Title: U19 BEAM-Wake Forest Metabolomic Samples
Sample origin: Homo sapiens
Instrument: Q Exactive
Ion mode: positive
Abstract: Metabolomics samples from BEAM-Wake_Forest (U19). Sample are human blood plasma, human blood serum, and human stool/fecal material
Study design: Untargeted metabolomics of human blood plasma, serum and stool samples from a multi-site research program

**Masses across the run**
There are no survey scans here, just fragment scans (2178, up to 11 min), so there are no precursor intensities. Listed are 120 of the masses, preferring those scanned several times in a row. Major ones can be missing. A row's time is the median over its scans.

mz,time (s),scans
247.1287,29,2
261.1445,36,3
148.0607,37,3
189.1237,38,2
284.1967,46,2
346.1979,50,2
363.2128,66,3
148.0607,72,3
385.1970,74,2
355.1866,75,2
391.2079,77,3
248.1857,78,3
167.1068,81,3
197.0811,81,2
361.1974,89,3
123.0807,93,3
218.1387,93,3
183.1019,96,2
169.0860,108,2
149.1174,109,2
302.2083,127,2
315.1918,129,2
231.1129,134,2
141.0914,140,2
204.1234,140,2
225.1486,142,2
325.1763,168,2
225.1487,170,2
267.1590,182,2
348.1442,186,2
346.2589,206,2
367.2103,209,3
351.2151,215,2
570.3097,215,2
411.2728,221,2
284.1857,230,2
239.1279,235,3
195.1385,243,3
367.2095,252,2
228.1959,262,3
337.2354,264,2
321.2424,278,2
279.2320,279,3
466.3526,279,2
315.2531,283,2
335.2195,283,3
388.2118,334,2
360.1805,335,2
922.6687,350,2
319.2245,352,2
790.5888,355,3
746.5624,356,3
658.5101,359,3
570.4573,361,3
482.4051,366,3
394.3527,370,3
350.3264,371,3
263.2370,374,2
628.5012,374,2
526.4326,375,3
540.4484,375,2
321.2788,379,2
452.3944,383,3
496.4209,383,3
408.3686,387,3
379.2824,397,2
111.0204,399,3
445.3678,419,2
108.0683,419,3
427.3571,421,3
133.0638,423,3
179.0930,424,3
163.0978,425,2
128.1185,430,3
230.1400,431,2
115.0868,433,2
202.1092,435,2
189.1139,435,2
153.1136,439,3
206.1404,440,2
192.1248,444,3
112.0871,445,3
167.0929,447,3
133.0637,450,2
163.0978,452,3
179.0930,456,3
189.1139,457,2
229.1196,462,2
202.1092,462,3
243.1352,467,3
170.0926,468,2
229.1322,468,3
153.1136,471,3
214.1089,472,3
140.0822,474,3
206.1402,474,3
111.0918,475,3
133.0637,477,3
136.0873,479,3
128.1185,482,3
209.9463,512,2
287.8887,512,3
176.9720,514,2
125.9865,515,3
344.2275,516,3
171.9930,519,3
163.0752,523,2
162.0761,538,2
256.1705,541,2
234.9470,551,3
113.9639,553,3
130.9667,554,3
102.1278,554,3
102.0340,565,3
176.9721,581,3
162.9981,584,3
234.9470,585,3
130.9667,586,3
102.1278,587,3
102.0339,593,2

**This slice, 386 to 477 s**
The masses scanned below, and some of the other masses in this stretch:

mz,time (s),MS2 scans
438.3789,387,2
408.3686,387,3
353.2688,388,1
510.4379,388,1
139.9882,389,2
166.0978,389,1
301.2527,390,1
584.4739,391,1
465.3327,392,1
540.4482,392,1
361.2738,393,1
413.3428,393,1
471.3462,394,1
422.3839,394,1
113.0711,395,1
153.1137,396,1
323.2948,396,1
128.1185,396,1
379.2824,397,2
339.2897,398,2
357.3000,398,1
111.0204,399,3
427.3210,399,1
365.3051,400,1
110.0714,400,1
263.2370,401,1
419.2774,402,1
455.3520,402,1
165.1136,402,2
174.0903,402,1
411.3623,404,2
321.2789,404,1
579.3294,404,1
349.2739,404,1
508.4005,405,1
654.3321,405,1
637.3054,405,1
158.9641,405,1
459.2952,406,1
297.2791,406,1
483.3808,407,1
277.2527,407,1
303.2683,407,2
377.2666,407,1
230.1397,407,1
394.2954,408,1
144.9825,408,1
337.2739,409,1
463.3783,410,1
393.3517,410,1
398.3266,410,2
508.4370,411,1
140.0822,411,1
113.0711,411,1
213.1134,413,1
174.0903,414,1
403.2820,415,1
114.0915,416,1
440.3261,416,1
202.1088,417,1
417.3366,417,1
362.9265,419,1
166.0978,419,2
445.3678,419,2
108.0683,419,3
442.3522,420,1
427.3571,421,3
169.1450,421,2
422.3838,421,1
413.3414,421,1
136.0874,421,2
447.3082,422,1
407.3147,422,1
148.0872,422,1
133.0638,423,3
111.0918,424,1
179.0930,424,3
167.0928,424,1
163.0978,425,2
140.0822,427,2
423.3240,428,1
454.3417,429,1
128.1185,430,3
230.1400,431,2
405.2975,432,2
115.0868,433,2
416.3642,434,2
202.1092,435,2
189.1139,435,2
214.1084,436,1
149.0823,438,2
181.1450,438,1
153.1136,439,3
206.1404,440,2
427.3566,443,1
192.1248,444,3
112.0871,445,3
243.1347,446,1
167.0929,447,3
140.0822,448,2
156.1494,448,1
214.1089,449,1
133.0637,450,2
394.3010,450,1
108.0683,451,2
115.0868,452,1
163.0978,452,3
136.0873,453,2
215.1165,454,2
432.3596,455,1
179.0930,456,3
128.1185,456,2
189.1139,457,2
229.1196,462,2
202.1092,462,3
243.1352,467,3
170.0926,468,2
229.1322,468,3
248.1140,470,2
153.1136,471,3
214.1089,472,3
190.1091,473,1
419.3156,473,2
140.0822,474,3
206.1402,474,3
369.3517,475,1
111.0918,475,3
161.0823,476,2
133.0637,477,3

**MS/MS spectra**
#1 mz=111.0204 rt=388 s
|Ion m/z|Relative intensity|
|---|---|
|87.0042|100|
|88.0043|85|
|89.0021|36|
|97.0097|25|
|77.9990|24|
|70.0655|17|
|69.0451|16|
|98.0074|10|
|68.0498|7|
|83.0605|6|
No annotation.

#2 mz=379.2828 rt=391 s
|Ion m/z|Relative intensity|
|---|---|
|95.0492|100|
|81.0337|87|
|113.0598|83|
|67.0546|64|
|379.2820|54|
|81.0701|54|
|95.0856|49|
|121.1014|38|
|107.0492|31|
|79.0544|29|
Low-mass fragments fit 121.1014 C9H13+, 113.0598 C6H9O2+, 107.0492 C7H7O+, 95.0856 C7H11+, 95.0492 C6H7O+, 81.0701 C6H9+, 81.0337 C5H5O+, 79.0544 C6H7+, 67.0546 C5H7+.

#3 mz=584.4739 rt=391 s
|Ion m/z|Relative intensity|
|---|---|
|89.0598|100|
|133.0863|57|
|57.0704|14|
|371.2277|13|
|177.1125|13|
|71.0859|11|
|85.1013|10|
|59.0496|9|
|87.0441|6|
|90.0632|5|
Tentatively CCCCCCCCCCCCCCOCCOCCOCCOCCOCCOCCOCCOCCO or a related isomer (C30H62O9, [M+NH4]+). Confidence 0.57. Likely class: Organooxygen compounds.
Peaks:
57.0704 C4H9+
59.0496 C3H7O+
71.0859 C5H11+
85.1013 C6H13+
87.0441 C4H7O2+
89.0598 C4H9O2+
133.0863 C6H13O3+
177.1125 C8H17O4+
371.2277 C16H35O9+

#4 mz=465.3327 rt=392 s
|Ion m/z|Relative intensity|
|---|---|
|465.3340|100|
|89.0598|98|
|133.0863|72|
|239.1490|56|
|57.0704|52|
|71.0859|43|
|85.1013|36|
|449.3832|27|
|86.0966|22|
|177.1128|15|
Low-mass fragments fit 133.0863 C6H13O3+, 89.0598 C4H9O2+, 86.0966 C5H12N+, 85.1013 C6H13+, 71.0859 C5H11+, 57.0704 C4H9+. Often a marker: 133.0863 (polyethylene glycol unit), 89.0598 (polyethylene glycol unit), 86.0966 (leucine or isoleucine immonium); isomers are possible.

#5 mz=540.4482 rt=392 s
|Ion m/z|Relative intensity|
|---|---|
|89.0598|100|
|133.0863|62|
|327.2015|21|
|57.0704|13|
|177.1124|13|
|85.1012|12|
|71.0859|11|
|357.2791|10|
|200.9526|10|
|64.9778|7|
Tentatively CCCCCCCCCCCCCCOCCOCCOCCOCCOCCOCCOCCO or a related isomer (C28H58O8, [M+NH4]+). Confidence 0.57. Likely class: Organooxygen compounds.
Peaks:
57.0704 C4H9+
71.0859 C5H11+
85.1012 C6H13+
327.2015 C14H31O8+

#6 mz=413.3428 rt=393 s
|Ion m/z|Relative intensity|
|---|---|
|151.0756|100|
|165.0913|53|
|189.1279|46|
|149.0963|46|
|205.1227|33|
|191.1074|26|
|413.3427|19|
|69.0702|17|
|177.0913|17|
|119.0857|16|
Ion formula probably C28H45O2+. Confidence 0.89. Likely class: Prenol lipids. A better scan would help confirm this.
Peaks:
69.0702 C5H9+
119.0857 C9H11+
149.0963 C10H13O+
151.0756 C9H11O2+
165.0913 C10H13O2+
177.0913 C11H13O2+
189.1279 C13H17O+
191.1074 C12H15O2+
205.1227 C13H17O2+
413.3427 C28H45O2+ precursor
Structure candidates for C28H44O2 [M+H]+, most likely first:
CC(C)=CCCC(C)CCCC(C)=CCCC1(C)CCc2cc(O)c(C)c(C)c2O1: 0.22
CC(=CCCC1(C)CCc2c(C)c(O)cc(C)c2O1)CCC=C(C)CCCC(C)C: 0.10
none of these: 0.68

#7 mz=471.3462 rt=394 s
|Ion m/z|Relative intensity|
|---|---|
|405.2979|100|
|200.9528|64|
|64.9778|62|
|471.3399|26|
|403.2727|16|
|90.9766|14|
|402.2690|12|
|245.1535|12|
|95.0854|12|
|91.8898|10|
Low-mass fragments fit 95.0854 C7H11+.

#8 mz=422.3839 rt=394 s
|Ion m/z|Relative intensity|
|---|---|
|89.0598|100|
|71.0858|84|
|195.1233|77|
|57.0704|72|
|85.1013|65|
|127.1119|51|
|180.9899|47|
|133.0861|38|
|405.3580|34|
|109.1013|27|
Tentatively 2-[2-[2-(2-pentadecoxyethoxy)ethoxy]ethoxy]ethanol, CCCCCCCCCCCCCCCOCCOCCOCCOCCO or a related isomer (C23H48O5, [M+NH4]+). Confidence 0.64. Likely class: Organooxygen compounds.
Peaks:
57.0704 C4H9+
71.0858 C5H11+
85.1013 C6H13+
109.1013 C8H13+
127.1119 C8H15O+
195.1233 C8H19O5+
405.3580 C23H49O5+ (loss of NH3)

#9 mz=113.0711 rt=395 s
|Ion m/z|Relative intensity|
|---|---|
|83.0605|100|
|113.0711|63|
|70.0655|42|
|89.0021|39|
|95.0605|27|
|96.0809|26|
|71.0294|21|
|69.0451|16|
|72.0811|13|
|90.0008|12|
Ion C5H9N2O+, likely [M+H]+ of C5H8N2O; structure open. Confidence 0.88.
Peaks:
69.0451 C3H5N2+ (loss of C2H4O)
70.0655 C4H8N+ (loss of HNCO)
83.0605 C4H7N2+ (loss of CH2O)
95.0605 C5H7N2+ (loss of H2O)
113.0711 C5H9N2O+ precursor

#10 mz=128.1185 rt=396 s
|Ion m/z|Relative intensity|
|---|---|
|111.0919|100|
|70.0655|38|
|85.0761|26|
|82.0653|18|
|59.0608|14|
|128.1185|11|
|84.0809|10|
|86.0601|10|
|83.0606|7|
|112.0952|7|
Ion C6H14N3+, likely [M+H]+ of C6H13N3; structure open. Confidence 0.79.
Peaks:
59.0608 C2H7N2+ (loss of C4H7N)
70.0655 C4H8N+ (loss of C2H6N2)
82.0653 C5H8N+ (loss of CH6N2)
83.0606 C4H7N2+ (loss of C2H7N)
84.0809 C5H10N+ (loss of CH4N2)
85.0761 C4H9N2+ (loss of C2H5N)
111.0919 C6H11N2+ (loss of NH3)
128.1185 C6H14N3+ precursor

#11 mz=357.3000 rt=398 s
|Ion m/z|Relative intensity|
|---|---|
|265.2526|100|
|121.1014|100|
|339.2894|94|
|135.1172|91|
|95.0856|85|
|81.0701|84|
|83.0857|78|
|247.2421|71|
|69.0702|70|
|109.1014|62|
Lipid MG 18:1 (C21H40O4, [M+H]+), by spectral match. The chain is known only by its carbons and double bonds. Class: monoacylglycerol.
Peaks:
69.0702 C5H9+
81.0701 C6H9+
83.0857 C6H11+
95.0856 C7H11+
109.1014 C8H13+
121.1014 C9H13+
135.1172 C10H15+
247.2421 C18H31+
265.2526 C18H33O+ (loss of C3H8O3)
339.2894 C21H39O3+ (loss of H2O)

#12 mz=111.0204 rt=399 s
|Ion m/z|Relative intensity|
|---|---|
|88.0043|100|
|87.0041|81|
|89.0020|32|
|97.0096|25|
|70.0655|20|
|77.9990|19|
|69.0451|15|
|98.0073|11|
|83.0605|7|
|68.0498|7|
No confident match or formula.

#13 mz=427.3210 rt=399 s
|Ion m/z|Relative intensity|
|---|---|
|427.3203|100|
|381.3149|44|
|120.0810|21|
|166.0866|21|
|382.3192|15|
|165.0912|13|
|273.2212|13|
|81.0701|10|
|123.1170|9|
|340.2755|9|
Losses from the precursor: CH2O2 to 381.3149. Low-mass fragments fit 166.0866 C9H12NO2+, 165.0912 C10H13O2+, 123.1170 C9H15+, 120.0810 C8H10N+, 81.0701 C6H9+. Often a marker: 120.0810 (phenylalanine immonium); isomers are possible.

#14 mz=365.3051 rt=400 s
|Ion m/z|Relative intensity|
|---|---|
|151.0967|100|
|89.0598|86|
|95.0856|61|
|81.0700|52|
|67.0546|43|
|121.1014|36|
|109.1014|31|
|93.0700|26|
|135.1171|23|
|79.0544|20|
Ion formula C23H41O3+; adduct and structure open. Confidence 0.99.
Peaks:
67.0546 C5H7+
79.0544 C6H7+
81.0700 C6H9+
93.0700 C7H9+
95.0856 C7H11+
109.1014 C8H13+
121.1014 C9H13+
135.1171 C10H15+

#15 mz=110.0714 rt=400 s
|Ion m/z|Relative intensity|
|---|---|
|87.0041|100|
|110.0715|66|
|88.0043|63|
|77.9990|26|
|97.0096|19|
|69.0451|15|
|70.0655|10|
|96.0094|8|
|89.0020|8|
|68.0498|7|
Ion formula C5H8N3+; adduct and structure open. A better scan would help confirm this. Some main peaks are unassigned, so the spectrum may be mixed.

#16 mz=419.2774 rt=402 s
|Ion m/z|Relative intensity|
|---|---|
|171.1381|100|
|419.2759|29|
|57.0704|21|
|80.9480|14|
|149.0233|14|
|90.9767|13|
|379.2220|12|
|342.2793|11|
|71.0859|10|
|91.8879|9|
Ion C23H40NaO5+, likely [M+Na]+ of C23H40O5; structure open. Another ion of the same compound would help confirm this. Confidence 0.80.
Peaks:
57.0704 C4H9+
71.0859 C5H11+
149.0233 C8H5O3+
171.1381 C10H19O2+
419.2759 C23H40NaO5+ precursor

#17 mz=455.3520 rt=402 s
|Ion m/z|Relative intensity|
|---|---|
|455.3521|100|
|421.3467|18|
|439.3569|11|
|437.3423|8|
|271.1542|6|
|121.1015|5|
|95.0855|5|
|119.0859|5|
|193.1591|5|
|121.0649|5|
Ion formula C30H47O3+; adduct and structure open. Confidence 0.99.
Peaks:
95.0855 C7H11+
119.0859 C9H11+
121.0649 C8H9O+
121.1015 C9H13+
193.1591 C13H21O+
437.3423 C30H45O2+ (loss of H2O)
455.3521 C30H47O3+ precursor

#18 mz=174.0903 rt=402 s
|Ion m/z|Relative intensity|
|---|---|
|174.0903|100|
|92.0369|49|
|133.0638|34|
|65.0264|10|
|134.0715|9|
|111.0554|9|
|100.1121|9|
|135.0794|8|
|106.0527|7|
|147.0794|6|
Losses from the precursor: HCN to 147.0794. Low-mass fragments fit 134.0715 C7H8N3+, 100.1121 C6H14N+.

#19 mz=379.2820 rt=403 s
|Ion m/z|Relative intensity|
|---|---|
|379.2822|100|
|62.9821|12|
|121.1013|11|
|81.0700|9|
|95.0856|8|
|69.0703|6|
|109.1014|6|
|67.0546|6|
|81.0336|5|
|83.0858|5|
Elutes with scan 11, and the two masses fit one molecule, C21H40O4, as [M+H]+ there and [M+Na]+ here. So this ion is probably C21H40NaO4+.
Peaks:
67.0546 C5H7+
69.0703 C5H9+
81.0336 C5H5O+
81.0700 C6H9+
83.0858 C6H11+
95.0856 C7H11+
109.1014 C8H13+
121.1013 C9H13+
379.2822 C21H40NaO4+ precursor

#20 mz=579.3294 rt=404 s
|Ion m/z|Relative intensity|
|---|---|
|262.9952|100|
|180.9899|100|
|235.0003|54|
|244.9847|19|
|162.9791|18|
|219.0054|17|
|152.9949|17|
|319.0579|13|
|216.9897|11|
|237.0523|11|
Ion C28H52O10P+, likely [M+H]+ of C28H51O10P; structure open. Confidence 0.86.
Peaks:
152.9949 C3H6O5P+
162.9791 C4H4O5P+
180.9899 C4H6O6P+
216.9897 C7H6O6P+
219.0054 C7H8O6P+
235.0003 C7H8O7P+
237.0523 C8H14O6P+
244.9847 C8H6O7P+
262.9952 C8H8O8P+
Structure candidates for C28H51O10P [M+H]+, most likely first:
CCCCOC(=O)CC(C(=O)OCCCC)P(=O)(OCCCC)C(CC(=O)OCCCC)C(=O)OCCCC (in silico): 0.18
none of these: 0.82

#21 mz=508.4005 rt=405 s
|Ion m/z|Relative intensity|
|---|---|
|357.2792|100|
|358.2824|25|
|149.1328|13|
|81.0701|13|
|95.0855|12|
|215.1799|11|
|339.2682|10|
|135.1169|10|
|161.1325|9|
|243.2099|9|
Ion formula probably C30H54NO5+. A better scan would help confirm this. Some main peaks are unassigned, so the spectrum may be mixed.

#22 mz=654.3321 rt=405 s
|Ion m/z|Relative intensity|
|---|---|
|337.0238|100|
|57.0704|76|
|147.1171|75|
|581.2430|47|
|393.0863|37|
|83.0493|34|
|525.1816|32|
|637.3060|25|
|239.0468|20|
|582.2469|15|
Ion formula probably C33H54NO8P2+. Confidence 0.79.
Peaks:
57.0704 C4H9+
83.0493 C5H7O+
147.1171 C11H15+
239.0468 C11H12O4P+
337.0238 C11H15O8P2+
393.0863 C15H23O8P2+
525.1816 C25H35O8P2+
581.2430 C29H43O8P2+ (loss of C4H11N)
637.3060 C33H51O8P2+ (loss of NH3)
Structure candidates for C33H50O8P2 [M+NH4]+, most likely first:
CC(C)(C)c1ccc(OP2(=O)OCC3(CO2)COP(=O)(Oc2ccc(C(C)(C)C)cc2C(C)(C)C)OC3)c(C(C)(C)C)c1: 0.51
none of these: 0.49

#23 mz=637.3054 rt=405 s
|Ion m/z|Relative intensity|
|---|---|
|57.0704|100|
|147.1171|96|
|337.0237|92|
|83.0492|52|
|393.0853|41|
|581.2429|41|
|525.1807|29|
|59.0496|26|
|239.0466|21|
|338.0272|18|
Ion formula probably C33H51O8P2+. Confidence 0.66.
Peaks:
57.0704 C4H9+
59.0496 C3H7O+
83.0492 C5H7O+
147.1171 C11H15+
239.0466 C11H12O4P+
337.0237 C11H15O8P2+
525.1807 C25H35O8P2+
581.2429 C29H43O8P2+ (loss of C4H8)
Structure candidates for C33H50O8P2 [M+H]+, most likely first:
CC(C)(C)c1ccc(OP2(=O)OCC3(CO2)COP(=O)(Oc2ccc(C(C)(C)C)cc2C(C)(C)C)OC3)c(C(C)(C)C)c1: 0.49
none of these: 0.51

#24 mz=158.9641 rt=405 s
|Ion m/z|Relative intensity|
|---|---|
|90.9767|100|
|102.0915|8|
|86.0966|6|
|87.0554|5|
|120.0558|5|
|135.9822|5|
Reads as salt cluster ion. A better scan would help confirm this. Confidence 0.78.

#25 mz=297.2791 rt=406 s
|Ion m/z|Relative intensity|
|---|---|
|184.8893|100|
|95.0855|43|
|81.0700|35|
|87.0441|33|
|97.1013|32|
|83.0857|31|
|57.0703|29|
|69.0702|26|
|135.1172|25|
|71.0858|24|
Ion formula C19H37O2+; adduct and structure open. Confidence 0.99.
Peaks:
57.0703 C4H9+
69.0702 C5H9+
71.0858 C5H11+
81.0700 C6H9+
83.0857 C6H11+
87.0441 C4H7O2+
95.0855 C7H11+
97.1013 C7H13+
135.1172 C10H15+

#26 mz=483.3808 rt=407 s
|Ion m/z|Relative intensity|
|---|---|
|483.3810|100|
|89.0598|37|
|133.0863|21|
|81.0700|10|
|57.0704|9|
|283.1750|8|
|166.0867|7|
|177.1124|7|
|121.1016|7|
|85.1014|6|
Ion formula probably C30H52NaO3+. A better scan would help confirm this. Confidence 0.81.
Peaks:
57.0704 C4H9+
81.0700 C6H9+
85.1014 C6H13+
121.1016 C9H13+
483.3810 C30H52NaO3+ precursor

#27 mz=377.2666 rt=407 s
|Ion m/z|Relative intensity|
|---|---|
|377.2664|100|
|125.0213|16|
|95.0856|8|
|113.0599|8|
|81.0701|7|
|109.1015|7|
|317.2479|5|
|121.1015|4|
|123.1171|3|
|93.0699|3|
Ion C21H38NaO4+, likely [M+Na]+ of C21H38O4; structure open. A better scan would help confirm this. Confidence 0.72.
Peaks:
81.0701 C6H9+
93.0699 C7H9+
95.0856 C7H11+
109.1015 C8H13+
113.0599 C6H9O2+
121.1015 C9H13+
123.1171 C9H15+
125.0213 C4H6NaO3+
317.2479 C21H33O2+
377.2664 C21H38NaO4+ precursor
Structure candidates for C21H38O4 [M+Na]+, most likely first:
Persenone B, CCCCCCCCCCCCCC=CC(=O)CC(O)COC(C)=O: 0.39
none of these: 0.61

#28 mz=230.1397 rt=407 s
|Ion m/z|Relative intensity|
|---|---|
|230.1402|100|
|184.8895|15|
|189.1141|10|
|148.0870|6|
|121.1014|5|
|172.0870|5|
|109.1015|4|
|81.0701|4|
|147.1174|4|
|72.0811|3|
Ion formula C12H16N5+; adduct and structure open. A better scan would help confirm this. Confidence 0.91.
Peaks:
72.0811 C4H10N+
81.0701 C6H9+
109.1015 C8H13+
121.1014 C9H13+
148.0870 C8H10N3+ (loss of C4H6N2)
172.0870 C10H10N3+ (loss of C2H6N2)
189.1141 C10H13N4+ (loss of C2H3N)
230.1402 C12H16N5+ precursor

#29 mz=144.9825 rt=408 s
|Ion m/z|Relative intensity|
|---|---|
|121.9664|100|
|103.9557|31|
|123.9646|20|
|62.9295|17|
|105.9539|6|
Reads as inorganic or metal-containing ion. Confidence 0.80.

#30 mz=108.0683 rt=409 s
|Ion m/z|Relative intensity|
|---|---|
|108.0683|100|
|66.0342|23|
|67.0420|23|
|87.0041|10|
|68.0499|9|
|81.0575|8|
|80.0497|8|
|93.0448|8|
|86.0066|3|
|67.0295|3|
Losses from the precursor: HCN to 81.0575. Low-mass fragments fit 93.0448 C5H5N2+, 80.0497 C5H6N+, 68.0499 C4H6N+, 67.0295 C3H3N2+, 66.0342 C4H4N+.

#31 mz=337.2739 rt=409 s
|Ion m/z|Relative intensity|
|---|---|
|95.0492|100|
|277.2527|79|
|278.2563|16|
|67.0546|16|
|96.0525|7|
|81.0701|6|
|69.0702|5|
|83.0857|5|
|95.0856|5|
Ion formula probably C21H37O3+. Confidence 0.78.
Peaks:
67.0546 C5H7+
69.0702 C5H9+
81.0701 C6H9+
83.0857 C6H11+
95.0492 C6H7O+
95.0856 C7H11+
277.2527 C19H33O+ (loss of C2H4O2)

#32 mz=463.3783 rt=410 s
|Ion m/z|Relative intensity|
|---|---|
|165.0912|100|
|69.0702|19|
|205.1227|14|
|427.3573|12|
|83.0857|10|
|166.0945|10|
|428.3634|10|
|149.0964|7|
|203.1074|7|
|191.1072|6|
Tentatively Cc1c(C)c2c(c(C)c1O)CCC(C)(CCCC(C)CCCC(C)(O)CCCC(C)(C)O)O2 or a related isomer (C29H50O4, [M+H]+). Confidence 0.51. Likely class: Prenol lipids.
Peaks:
69.0702 C5H9+
83.0857 C6H11+
149.0964 C10H13O+
165.0912 C10H13O2+
191.1072 C12H15O2+
203.1074 C13H15O2+
205.1227 C13H17O2+
427.3573 C29H47O2+ (loss of 2 H2O)
Structure candidates for C29H50O4 [M+H]+, most likely first:
Cc1c(C)c2c(c(C)c1O)CCC(C)(CCCC(C)CCCC(C)(O)CCCC(C)(C)O)O2: 0.15
Cc1c(C)c2c(c(C)c1O)CCC(C)(CCCC(C)CC(O)CC(C)CCCC(C)(C)O)O2: 0.05
none of these: 0.80

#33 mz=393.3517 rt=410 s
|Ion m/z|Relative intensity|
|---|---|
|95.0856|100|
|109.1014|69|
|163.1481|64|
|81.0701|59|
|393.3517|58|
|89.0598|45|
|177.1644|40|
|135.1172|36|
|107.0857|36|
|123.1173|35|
Ion formula probably C29H45+. Confidence 0.86.
Peaks:
81.0701 C6H9+
95.0856 C7H11+
107.0857 C8H11+
109.1014 C8H13+
123.1173 C9H15+
135.1172 C10H15+
163.1481 C12H19+
177.1644 C13H21+
393.3517 C29H45+ precursor

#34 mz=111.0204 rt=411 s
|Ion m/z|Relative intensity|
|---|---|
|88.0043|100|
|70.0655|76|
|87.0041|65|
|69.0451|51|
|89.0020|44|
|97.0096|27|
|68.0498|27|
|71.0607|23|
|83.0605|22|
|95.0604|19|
No confident match or formula.

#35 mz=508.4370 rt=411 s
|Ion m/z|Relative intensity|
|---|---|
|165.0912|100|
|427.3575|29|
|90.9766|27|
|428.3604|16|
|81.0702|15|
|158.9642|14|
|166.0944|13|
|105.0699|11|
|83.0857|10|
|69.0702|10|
Ion C31H58NO4+, likely [M+NH4]+ of C31H54O4; structure open. Confidence 0.78. Likely class: Prenol lipids. A better scan would help confirm this.
Peaks:
69.0702 C5H9+
81.0702 C6H9+
83.0857 C6H11+
105.0699 C8H9+
165.0912 C10H13O2+
427.3575 C29H47O2+

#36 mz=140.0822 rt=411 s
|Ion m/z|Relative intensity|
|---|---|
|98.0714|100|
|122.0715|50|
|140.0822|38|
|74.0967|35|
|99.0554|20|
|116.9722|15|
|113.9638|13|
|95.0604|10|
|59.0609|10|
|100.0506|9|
Ion C6H10N3O+, likely [M+H]+ of C6H9N3O; structure open. Confidence 0.83.
Peaks:
59.0609 C2H7N2+ (loss of C4H3NO)
95.0604 C5H7N2+ (loss of CH3NO)
98.0714 C4H8N3+ (loss of C2H2O)
99.0554 C4H7N2O+ (loss of C2H3N)
100.0506 C3H6N3O+ (loss of C3H4)
122.0715 C6H8N3+ (loss of H2O)
140.0822 C6H10N3O+ precursor

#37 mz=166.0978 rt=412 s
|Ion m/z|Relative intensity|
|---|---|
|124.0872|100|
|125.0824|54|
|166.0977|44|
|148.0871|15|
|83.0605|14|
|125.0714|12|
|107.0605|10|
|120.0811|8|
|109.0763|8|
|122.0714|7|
Ion C8H12N3O+, likely [M+H]+ of C8H11N3O; structure open. Confidence 0.88.
Peaks:
83.0605 C4H7N2+ (loss of C4H5NO)
107.0605 C6H7N2+ (loss of C2H5NO)
109.0763 C6H9N2+ (loss of C2H3NO)
122.0714 C6H8N3+ (loss of C2H4O)
124.0872 C6H10N3+ (loss of C2H2O)
125.0714 C6H9N2O+ (loss of C2H3N)
148.0871 C8H10N3+ (loss of H2O)
166.0977 C8H12N3O+ precursor
Structure candidates for C8H11N3O [M+H]+, most likely first:
N-(2,5-dimethylpyrimidin-4-yl)acetamide, CC(=O)Nc1nc(C)ncc1C (in silico): 0.09
CC(=O)Nc1cnc(C)nc1C (in silico): 0.04
CC(=O)Nc1nc(C)cnc1C (in silico): 0.04
none of these: 0.83

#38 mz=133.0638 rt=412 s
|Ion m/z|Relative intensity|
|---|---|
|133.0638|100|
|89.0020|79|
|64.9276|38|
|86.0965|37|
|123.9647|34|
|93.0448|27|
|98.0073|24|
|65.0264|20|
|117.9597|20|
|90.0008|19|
Low-mass fragments fit 93.0448 C5H5N2+, 86.0965 C5H12N+. Often a marker: 86.0965 (leucine or isoleucine immonium); isomers are possible.

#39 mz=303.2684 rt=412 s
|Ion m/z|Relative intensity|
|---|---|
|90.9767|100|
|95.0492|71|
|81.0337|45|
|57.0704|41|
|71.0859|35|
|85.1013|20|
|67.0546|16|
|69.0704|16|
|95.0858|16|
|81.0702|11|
Ion formula C21H35O+; adduct and structure open. Another ion of the same compound would help confirm this. Confidence 0.91.
Peaks:
57.0704 C4H9+
67.0546 C5H7+
69.0704 C5H9+
71.0859 C5H11+
81.0337 C5H5O+
81.0702 C6H9+
85.1013 C6H13+
95.0492 C6H7O+
95.0858 C7H11+

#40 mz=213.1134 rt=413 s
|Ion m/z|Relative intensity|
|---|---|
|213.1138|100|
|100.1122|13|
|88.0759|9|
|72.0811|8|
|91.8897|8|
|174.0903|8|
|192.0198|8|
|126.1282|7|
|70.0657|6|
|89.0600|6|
Ion formula probably C12H13N4+. Another ion of the same compound would help confirm this.

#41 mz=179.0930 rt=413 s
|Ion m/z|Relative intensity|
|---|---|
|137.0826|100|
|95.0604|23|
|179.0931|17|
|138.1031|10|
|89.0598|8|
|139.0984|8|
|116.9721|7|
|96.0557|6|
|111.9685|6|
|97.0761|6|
Ion C8H11N4O+, likely [M+H]+ of C8H10N4O; structure open. Confidence 0.82.
Peaks:
95.0604 C5H7N2+ (loss of C3H4N2O)
96.0557 C4H6N3+ (loss of C4H5NO)
97.0761 C5H9N2+ (loss of C3H2N2O)
137.0826 C6H9N4+ (loss of C2H2O)
179.0931 C8H11N4O+ precursor

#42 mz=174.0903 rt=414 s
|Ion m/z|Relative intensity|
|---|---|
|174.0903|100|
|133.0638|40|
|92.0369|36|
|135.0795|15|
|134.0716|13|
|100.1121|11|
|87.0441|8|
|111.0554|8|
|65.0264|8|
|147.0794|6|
Losses from the precursor: HCN to 147.0794. Low-mass fragments fit 134.0716 C7H8N3+, 100.1121 C6H14N+.

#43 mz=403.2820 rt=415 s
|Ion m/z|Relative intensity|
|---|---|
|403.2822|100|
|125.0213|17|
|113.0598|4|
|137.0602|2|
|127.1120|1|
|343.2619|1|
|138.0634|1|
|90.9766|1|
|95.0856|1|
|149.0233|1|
Ion C23H40NaO4+, likely [M+Na]+ of C23H40O4; structure open. Confidence 0.80.
Peaks:
95.0856 C7H11+
113.0598 C6H9O2+
125.0213 C4H6NaO3+
127.1120 C8H15O+
137.0602 C8H9O2+
343.2619 C21H36NaO2+ (loss of C2H4O2)
403.2822 C23H40NaO4+ precursor
Structure candidates for C23H40O4 [M+Na]+, most likely first:
Persin, CCCCCC=CCC=CCCCCCCCC(=O)CC(O)COC(C)=O: 0.34
CCC=CC(CC)CC(=CC1(CC)CC(CC)C(CC(=O)OC)OO1)CC: 0.03
none of these: 0.63

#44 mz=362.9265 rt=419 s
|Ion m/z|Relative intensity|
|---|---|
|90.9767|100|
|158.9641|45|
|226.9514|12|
Reads as salt cluster ion. Confidence 0.94.

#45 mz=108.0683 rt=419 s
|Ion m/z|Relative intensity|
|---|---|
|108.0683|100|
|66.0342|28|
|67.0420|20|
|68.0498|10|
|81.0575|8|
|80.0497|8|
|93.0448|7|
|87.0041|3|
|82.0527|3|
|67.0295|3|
Losses from the precursor: HCN to 81.0575. Low-mass fragments fit 93.0448 C5H5N2+, 80.0497 C5H6N+, 68.0498 C4H6N+, 67.0295 C3H3N2+, 66.0342 C4H4N+.

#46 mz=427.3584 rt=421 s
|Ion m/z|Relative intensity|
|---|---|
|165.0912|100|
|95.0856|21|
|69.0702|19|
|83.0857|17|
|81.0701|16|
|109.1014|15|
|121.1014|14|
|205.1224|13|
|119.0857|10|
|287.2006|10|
Ion C29H47O2+, likely [M+H]+ of C29H46O2; structure open. Confidence 0.80. Likely class: Prenol lipids.
Peaks:
69.0702 C5H9+
81.0701 C6H9+
83.0857 C6H11+
95.0856 C7H11+
109.1014 C8H13+
119.0857 C9H11+
121.1014 C9H13+
165.0912 C10H13O2+
205.1224 C13H17O2+
287.2006 C19H27O2+
Structure candidates for C29H46O2 [M+H]+, most likely first:
CC(C)=CCCC(C)=CCCC(C)CCCC1(C)CCc2c(C)c(O)c(C)c(C)c2O1: 0.49
none of these: 0.51

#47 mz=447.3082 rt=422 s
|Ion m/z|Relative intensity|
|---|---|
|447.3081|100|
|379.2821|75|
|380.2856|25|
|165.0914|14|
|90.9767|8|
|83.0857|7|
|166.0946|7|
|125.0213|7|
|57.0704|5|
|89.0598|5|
Ion C25H44NaO5+, likely [M+Na]+ of C25H44O5; structure open. Another ion of the same compound would help confirm this. Confidence 0.88.
Peaks:
57.0704 C4H9+
83.0857 C6H11+
125.0213 C4H6NaO3+
165.0914 C10H13O2+
379.2821 C21H40NaO4+ (loss of C4H4O)
447.3081 C25H44NaO5+ precursor

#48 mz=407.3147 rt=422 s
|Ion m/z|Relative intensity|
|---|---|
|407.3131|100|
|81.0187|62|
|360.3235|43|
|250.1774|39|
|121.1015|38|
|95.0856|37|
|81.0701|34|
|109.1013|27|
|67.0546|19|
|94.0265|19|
Low-mass fragments fit 121.1015 C9H13+, 109.1013 C8H13+, 95.0856 C7H11+, 81.0701 C6H9+, 67.0546 C5H7+.

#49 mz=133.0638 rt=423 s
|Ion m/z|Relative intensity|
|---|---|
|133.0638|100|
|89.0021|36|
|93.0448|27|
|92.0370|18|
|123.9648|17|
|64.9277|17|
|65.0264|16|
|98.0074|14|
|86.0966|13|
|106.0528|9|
Losses from the precursor: HCN to 106.0528. Low-mass fragments fit 93.0448 C5H5N2+, 86.0966 C5H12N+. Often a marker: 86.0966 (leucine or isoleucine immonium); isomers are possible.

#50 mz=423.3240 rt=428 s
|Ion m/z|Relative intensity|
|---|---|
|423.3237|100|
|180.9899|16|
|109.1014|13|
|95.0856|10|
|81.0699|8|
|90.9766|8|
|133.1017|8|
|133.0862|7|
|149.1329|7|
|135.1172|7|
Ion C27H44NaO2+, likely [M+Na]+ of C27H44O2; structure open. Another ion of the same compound would help confirm this. Confidence 0.76.
Peaks:
81.0699 C6H9+
95.0856 C7H11+
109.1014 C8H13+
133.1017 C10H13+
135.1172 C10H15+
149.1329 C11H17+
423.3237 C27H44NaO2+ precursor

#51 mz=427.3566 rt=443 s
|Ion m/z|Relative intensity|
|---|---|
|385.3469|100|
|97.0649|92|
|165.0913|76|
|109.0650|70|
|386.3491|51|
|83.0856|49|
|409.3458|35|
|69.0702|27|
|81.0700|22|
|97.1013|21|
Ion formula C29H47O2+; adduct and structure open. Confidence 1.00. Likely class: Steroids and steroid derivatives.
Peaks:
69.0702 C5H9+
81.0700 C6H9+
83.0856 C6H11+
97.0649 C6H9O+
97.1013 C7H13+
109.0650 C7H9O+
165.0913 C10H13O2+
385.3469 C27H45O+ (loss of C2H2O)

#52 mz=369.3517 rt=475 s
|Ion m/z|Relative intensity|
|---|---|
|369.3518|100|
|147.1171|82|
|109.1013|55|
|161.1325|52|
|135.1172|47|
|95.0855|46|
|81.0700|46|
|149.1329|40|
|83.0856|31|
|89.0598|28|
Tentatively 5-beta-cholestan-3-beta,6-beta-diol, CC(C)CCCC(C)C1CCC2C3CC(O)C4CC(O)CCC4(C)C3CCC12C or a related isomer (C27H48O2, [M+H-2H2O]+). Confidence 0.66. Likely class: Steroids and steroid derivatives.
Peaks:
81.0700 C6H9+
83.0856 C6H11+
95.0855 C7H11+
109.1013 C8H13+
135.1172 C10H15+
147.1171 C11H15+
149.1329 C11H17+
161.1325 C12H17+
369.3518 C27H45+ precursor

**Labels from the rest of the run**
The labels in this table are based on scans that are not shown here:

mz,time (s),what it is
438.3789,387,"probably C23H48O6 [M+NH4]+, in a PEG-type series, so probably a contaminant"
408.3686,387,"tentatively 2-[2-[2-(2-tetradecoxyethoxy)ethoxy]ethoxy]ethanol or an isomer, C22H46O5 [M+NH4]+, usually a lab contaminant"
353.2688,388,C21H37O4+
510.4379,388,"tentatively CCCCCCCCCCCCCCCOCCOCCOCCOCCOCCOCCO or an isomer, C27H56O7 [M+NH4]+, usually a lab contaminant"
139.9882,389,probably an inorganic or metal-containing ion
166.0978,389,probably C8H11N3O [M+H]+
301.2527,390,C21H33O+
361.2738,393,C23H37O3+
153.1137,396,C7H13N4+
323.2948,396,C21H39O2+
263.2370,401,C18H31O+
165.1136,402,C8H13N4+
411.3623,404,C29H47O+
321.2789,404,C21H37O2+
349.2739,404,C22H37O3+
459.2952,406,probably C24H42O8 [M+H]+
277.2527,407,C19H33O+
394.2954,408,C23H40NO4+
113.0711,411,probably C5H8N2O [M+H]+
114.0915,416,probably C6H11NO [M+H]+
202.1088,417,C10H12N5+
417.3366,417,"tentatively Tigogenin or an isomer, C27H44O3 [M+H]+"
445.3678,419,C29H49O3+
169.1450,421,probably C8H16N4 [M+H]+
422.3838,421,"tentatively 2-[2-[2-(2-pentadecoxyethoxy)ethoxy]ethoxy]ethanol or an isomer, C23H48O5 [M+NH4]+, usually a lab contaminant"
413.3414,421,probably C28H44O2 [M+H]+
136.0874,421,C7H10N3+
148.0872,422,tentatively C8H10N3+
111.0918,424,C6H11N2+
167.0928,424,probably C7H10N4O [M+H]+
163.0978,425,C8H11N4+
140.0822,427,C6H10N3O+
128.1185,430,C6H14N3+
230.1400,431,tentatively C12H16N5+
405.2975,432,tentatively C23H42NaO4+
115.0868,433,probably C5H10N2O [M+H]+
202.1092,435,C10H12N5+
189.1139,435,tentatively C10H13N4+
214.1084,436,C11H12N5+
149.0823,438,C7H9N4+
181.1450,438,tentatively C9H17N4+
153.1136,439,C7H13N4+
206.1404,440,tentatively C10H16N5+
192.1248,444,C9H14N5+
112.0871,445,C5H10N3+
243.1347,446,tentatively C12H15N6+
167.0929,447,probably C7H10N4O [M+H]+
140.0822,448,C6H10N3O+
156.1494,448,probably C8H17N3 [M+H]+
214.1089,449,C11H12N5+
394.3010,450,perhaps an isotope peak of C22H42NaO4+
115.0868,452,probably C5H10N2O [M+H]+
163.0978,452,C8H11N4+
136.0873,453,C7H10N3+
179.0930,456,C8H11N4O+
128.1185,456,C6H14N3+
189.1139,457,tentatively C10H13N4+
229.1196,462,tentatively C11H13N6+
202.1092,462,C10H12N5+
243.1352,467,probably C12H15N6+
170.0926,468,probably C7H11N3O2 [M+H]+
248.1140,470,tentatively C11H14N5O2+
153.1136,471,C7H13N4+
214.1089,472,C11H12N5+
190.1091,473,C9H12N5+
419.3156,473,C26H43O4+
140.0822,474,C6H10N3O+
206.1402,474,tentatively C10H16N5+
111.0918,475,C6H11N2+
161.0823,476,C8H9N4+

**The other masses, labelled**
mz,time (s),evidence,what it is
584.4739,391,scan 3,"tentatively CCCCCCCCCCCCCCOCCOCCOCCOCCOCCOCCOCCOCCO or an isomer, C30H62O9 [M+NH4]+, usually a lab contaminant"
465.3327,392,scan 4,unassigned
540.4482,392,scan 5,"tentatively CCCCCCCCCCCCCCOCCOCCOCCOCCOCCOCCOCCO or an isomer, C28H58O8 [M+NH4]+, usually a lab contaminant"
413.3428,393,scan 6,tentatively C28H45O2+
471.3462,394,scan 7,unassigned
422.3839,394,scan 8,"tentatively 2-[2-[2-(2-pentadecoxyethoxy)ethoxy]ethoxy]ethanol or an isomer, C23H48O5 [M+NH4]+, usually a lab contaminant"
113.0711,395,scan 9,probably C5H8N2O [M+H]+
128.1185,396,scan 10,probably C6H13N3 [M+H]+
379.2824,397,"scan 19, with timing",probably [M+Na]+ of the molecule that gives 357.3000 (putatively MG 18:1)
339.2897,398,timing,probably [M+H-H2O]+ of the molecule that gives 357.3000 (putatively MG 18:1)
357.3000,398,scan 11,"putatively MG 18:1, C21H40O4 [M+H]+"
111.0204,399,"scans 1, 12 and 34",unassigned
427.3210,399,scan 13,unassigned
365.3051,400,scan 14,C23H41O3+
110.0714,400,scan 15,probably C5H8N3+ (the spectrum may be mixed)
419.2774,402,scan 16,probably C23H40O5 [M+Na]+
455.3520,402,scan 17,C30H47O3+
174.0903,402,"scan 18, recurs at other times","unassigned (perhaps background, or a peak's tail)"
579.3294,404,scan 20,probably C28H51O10P [M+H]+
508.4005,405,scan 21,tentatively C30H54NO5+ (the spectrum may be mixed)
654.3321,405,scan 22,tentatively C33H54NO8P2+
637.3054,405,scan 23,tentatively C33H51O8P2+
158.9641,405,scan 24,probably a salt cluster ion
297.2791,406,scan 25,C19H37O2+
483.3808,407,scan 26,tentatively C30H52NaO3+
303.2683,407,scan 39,probably C21H35O+
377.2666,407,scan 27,probably C21H38O4 [M+Na]+
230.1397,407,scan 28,probably C12H16N5+
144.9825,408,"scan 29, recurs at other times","probably an inorganic or metal-containing ion (perhaps background, or a peak's tail)"
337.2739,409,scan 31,tentatively C21H37O3+
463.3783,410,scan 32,"tentatively Cc1c(C)c2c(c(C)c1O)CCC(C)(CCCC(C)CCCC(C)(O)CCCC(C)(C)O)O2 or an isomer, C29H50O4 [M+H]+"
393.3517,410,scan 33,tentatively C29H45+
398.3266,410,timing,probably [M+NH4]+ of the molecule that gives 403.2820 (C23H40O4)
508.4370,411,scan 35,probably C31H54O4 [M+NH4]+
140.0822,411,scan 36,probably C6H9N3O [M+H]+
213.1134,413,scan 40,tentatively C12H13N4+
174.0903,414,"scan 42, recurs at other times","unassigned (perhaps background, or a peak's tail)"
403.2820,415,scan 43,probably C23H40O4 [M+Na]+
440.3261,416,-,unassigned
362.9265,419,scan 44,probably a salt cluster ion
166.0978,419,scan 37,probably C8H11N3O [M+H]+
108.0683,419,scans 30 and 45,unassigned
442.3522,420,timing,probably [M+NH4]+ of the molecule that gives 447.3082 (C25H44O5)
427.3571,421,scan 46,probably C29H46O2 [M+H]+
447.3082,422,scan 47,probably C25H44O5 [M+Na]+
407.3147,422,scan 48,unassigned
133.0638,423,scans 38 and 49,unassigned
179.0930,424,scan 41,probably C8H10N4O [M+H]+
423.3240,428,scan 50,probably C27H44O2 [M+Na]+
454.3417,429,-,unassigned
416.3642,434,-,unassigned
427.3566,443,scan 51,C29H47O2+
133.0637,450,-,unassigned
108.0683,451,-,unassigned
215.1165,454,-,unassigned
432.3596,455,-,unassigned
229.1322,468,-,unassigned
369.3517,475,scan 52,"tentatively 5-beta-cholestan-3-beta,6-beta-diol or an isomer, C27H48O2 [M+H-2H2O]+"
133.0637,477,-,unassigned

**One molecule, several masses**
- At 398 s, 3 masses probably come from one molecule, putatively MG 18:1 (C21H40O4): 357.3000 [M+H]+, 379.2824 [M+Na]+ and 339.2897 [M+H-H2O]+.
- At 415 s, 2 masses probably come from one molecule, C23H40O4: 403.2820 [M+Na]+ and 398.3266 [M+NH4]+.
- At 422 s, 2 masses probably come from one molecule, C25H44O5: 447.3082 [M+Na]+ and 442.3522 [M+NH4]+.